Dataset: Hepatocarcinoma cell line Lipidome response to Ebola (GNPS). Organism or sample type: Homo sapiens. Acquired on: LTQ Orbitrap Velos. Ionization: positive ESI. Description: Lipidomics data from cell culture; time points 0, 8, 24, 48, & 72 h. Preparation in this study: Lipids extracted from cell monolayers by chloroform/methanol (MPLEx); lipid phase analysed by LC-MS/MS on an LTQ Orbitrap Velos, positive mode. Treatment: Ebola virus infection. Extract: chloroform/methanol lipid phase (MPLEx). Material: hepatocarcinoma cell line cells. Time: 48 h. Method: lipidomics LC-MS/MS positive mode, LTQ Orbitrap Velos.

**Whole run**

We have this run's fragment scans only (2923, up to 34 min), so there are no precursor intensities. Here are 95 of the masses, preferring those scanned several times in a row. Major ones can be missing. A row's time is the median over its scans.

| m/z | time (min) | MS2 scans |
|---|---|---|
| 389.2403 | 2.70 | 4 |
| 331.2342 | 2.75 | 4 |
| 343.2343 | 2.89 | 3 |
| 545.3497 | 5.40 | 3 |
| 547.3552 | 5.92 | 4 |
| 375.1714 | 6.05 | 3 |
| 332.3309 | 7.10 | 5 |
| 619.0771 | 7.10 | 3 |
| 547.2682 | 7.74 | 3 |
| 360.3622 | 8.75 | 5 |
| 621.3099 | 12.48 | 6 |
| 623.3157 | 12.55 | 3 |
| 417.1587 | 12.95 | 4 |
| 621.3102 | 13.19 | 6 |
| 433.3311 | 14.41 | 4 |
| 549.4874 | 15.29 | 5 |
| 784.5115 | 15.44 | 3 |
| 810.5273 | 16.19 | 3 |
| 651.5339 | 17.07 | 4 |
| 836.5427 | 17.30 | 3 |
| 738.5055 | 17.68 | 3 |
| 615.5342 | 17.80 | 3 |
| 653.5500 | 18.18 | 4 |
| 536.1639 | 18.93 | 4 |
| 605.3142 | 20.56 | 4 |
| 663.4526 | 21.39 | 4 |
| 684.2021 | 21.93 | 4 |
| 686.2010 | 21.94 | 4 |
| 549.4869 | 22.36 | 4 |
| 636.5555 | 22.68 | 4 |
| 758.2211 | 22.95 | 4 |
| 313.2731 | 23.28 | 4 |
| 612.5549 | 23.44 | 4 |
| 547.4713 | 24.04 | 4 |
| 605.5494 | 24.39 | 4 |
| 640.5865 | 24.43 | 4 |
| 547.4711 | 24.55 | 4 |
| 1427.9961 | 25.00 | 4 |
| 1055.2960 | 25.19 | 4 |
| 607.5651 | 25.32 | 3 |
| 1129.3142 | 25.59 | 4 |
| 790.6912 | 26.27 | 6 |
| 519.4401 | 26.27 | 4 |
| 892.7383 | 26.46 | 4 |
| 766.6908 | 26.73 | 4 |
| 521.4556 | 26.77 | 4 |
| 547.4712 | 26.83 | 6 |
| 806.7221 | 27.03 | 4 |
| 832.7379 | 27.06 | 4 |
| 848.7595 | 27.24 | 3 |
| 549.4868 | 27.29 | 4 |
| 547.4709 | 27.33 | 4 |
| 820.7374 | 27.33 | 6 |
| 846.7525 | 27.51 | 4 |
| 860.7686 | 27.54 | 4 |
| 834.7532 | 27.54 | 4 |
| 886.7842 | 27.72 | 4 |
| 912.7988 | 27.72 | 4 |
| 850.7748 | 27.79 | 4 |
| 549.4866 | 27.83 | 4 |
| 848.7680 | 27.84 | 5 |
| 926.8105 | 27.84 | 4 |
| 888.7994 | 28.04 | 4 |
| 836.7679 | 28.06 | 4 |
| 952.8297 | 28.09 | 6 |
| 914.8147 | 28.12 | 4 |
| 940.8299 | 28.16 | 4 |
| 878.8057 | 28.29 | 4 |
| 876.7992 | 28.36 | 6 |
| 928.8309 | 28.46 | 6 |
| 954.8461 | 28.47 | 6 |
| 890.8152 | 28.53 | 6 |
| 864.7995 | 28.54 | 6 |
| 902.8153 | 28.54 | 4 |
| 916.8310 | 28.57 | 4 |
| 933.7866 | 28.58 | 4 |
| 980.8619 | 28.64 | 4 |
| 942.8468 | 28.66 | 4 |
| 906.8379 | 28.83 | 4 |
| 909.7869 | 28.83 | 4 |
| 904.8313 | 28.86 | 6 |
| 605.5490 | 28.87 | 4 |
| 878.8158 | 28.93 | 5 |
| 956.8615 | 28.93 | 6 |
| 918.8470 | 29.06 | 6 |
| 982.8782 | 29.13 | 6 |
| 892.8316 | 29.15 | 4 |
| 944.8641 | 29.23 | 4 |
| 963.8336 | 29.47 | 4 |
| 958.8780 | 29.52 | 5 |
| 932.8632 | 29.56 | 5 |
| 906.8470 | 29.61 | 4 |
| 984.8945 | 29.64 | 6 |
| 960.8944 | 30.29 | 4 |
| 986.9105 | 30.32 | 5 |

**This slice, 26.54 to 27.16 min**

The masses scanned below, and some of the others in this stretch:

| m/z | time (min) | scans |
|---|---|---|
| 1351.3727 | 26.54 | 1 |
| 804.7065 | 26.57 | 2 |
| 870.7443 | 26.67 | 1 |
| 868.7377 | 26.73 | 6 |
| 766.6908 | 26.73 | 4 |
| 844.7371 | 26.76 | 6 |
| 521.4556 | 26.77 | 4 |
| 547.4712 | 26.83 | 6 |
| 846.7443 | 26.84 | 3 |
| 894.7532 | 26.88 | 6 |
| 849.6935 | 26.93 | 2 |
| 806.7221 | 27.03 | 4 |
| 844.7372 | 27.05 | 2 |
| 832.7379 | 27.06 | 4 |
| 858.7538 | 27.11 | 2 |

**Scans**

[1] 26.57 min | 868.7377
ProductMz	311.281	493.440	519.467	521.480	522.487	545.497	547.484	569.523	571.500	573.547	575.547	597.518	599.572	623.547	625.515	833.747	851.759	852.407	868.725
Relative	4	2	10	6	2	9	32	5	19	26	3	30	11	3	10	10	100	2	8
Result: Best ion formula, uncertain: C55H98NO6+. Much of the strong signal is not assigned to this ion.

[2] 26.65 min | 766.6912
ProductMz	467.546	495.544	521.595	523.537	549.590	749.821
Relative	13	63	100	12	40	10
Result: The ion is C47H92NO6+. A better scan would help confirm this.

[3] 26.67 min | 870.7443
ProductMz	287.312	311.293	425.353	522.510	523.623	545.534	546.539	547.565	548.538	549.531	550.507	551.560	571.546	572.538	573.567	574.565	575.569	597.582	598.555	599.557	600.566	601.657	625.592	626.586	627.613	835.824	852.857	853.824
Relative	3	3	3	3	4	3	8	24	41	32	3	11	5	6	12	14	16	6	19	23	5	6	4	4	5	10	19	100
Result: Best ion formula, uncertain: C55H98NO6+. The selected precursor is its M+2 isotope peak.

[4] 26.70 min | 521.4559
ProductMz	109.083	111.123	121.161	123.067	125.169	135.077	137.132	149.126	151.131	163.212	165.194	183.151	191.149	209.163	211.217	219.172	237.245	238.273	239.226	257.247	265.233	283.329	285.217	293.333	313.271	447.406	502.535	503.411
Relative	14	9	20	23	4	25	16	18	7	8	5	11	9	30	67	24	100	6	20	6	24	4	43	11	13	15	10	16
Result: Best ion formula, uncertain: C33H61O4+. A better scan would help confirm this.

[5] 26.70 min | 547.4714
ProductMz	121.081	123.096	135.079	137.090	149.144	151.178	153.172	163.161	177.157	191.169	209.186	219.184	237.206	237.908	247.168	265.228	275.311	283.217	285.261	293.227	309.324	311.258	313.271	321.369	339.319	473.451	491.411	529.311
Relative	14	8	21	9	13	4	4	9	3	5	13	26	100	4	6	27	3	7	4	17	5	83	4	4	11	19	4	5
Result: The ion is C35H63O4+. A better scan would help confirm this.

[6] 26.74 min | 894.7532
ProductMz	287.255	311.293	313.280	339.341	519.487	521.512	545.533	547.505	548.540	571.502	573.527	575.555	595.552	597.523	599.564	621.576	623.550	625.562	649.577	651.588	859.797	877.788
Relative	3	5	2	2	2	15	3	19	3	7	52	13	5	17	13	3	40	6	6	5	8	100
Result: Best ion formula, uncertain: C57H100NO6+. Confidence 0.80. Class: Glycerolipids.
Peak formulas, by exact mass:
- m/z 649.577 C41H77O5+
- m/z 599.564 C40H73NO2+•
- m/z 597.523 C40H69O3+
- m/z 575.555 C42H71+
- m/z 573.527 C41H67N+•
- m/z 311.293 C20H39O2+

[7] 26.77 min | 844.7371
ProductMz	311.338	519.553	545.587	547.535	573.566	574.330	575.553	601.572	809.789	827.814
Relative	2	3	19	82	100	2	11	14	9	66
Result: Best ion formula, uncertain: C53H98NO6+. A better scan would help confirm this.

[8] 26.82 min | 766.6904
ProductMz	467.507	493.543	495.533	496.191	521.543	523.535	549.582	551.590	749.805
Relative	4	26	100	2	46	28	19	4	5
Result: The ion is C47H92NO6+. A better scan would help confirm this.

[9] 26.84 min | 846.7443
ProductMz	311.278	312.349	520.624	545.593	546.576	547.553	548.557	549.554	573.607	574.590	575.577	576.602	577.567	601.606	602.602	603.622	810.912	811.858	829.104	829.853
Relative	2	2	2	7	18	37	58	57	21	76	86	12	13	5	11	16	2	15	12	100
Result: Best ion formula, uncertain: C53H98NO6+. The selected precursor is its M+2 isotope peak.

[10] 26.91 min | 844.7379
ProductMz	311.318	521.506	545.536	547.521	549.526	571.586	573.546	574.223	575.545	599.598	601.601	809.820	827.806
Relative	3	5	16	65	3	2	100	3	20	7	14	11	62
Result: Best ion formula, uncertain: C53H98NO6+.

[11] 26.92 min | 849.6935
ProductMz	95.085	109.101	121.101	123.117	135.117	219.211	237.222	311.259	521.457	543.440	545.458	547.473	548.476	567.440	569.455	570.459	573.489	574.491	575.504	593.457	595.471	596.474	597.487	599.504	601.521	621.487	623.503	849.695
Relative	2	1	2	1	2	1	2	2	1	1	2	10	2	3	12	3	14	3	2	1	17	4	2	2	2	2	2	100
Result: Best ion formula, uncertain: C53H94NaO6+.
Peak formulas, by exact mass:
- m/z 849.695 C53H94NaO6+ precursor
- m/z 621.487 C39H66NaO4+
- m/z 601.521 C39H69O4+
- m/z 599.504 C39H67O4+
- m/z 575.504 C37H67O4+
- m/z 573.489 C37H65O4+
- m/z 547.473 C35H63O4+
- m/z 545.458 C35H61O4+
- m/z 521.457 C33H61O4+
- m/z 311.259 C19H35O3+
- m/z 237.222 C16H29O+
- m/z 219.211 C16H27+
- m/z 135.117 C10H15+
- m/z 123.117 C9H15+
- m/z 121.101 C9H13+
- m/z 109.101 C8H13+
- m/z 95.085 C7H11+

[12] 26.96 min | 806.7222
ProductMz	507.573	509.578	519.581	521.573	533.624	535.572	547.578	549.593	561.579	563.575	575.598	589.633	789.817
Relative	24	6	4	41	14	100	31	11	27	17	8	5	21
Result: Best ion formula, uncertain: C50H96NO6+.

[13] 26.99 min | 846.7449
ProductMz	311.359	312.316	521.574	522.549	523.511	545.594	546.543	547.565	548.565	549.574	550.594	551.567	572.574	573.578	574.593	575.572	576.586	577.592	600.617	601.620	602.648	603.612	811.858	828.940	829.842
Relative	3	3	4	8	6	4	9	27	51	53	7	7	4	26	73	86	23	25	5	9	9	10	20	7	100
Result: Best ion formula, uncertain: C53H98NO6+. The selected precursor is its M+2 isotope peak.

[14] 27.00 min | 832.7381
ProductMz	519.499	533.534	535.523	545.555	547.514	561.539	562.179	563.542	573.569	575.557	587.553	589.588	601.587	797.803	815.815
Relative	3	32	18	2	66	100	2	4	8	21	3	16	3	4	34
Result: Best ion formula, uncertain: C52H98NO6+. Much of the strong signal is not assigned to this ion.

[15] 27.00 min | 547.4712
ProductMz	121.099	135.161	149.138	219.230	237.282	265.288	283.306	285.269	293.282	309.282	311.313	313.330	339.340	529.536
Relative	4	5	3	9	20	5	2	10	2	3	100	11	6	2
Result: The ion is C35H63O4+. A better scan would help confirm this.

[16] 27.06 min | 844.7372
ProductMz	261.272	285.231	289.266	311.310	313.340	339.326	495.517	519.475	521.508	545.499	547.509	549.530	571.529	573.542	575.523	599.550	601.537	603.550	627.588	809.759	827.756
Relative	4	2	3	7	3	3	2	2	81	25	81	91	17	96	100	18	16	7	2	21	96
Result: Best ion formula, uncertain: C53H98NO6+.

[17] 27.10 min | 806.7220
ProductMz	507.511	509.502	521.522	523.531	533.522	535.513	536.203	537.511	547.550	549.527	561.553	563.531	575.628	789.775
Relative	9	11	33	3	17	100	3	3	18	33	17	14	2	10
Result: Best ion formula, uncertain: C50H96NO6+.

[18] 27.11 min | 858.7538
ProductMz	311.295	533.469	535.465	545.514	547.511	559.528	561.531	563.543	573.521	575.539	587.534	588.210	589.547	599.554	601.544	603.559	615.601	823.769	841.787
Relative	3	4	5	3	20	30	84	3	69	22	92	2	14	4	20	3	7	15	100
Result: Best ion formula, uncertain: C54H100NO6+.

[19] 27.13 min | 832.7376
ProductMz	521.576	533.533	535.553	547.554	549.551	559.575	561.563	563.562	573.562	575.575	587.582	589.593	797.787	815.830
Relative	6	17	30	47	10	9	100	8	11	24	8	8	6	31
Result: Best ion formula, uncertain: C52H98NO6+.
Peak formulas, by exact mass:
- m/z 589.593 C40H77O2+
- m/z 575.575 C39H75O2+
- m/z 573.562 C39H73O2+
- m/z 561.563 C38H73O2+

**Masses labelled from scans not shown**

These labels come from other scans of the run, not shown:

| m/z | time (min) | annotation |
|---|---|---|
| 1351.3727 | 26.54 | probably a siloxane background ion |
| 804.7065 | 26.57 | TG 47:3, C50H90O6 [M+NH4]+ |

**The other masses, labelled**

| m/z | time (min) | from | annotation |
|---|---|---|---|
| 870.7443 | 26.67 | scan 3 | perhaps an isotope peak of C55H98NO6+ |
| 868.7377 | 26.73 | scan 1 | tentatively C55H98NO6+ (the spectrum may be mixed) |
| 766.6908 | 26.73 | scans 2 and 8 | probably C47H92NO6+ |
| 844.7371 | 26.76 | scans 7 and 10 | tentatively C53H98NO6+ |
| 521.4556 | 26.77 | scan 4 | tentatively C33H61O4+ |
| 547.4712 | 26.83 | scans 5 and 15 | probably C35H63O4+ |
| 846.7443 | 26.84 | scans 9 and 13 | perhaps an isotope peak of C53H98NO6+ |
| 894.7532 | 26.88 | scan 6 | tentatively C57H100NO6+ |
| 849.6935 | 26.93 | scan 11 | tentatively C53H94NaO6+ |
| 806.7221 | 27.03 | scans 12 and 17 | tentatively C50H96NO6+ |
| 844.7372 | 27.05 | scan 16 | tentatively C53H98NO6+ |
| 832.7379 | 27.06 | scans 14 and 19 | tentatively C52H98NO6+ (the spectrum may be mixed) |
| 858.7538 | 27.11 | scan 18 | tentatively C54H100NO6+ |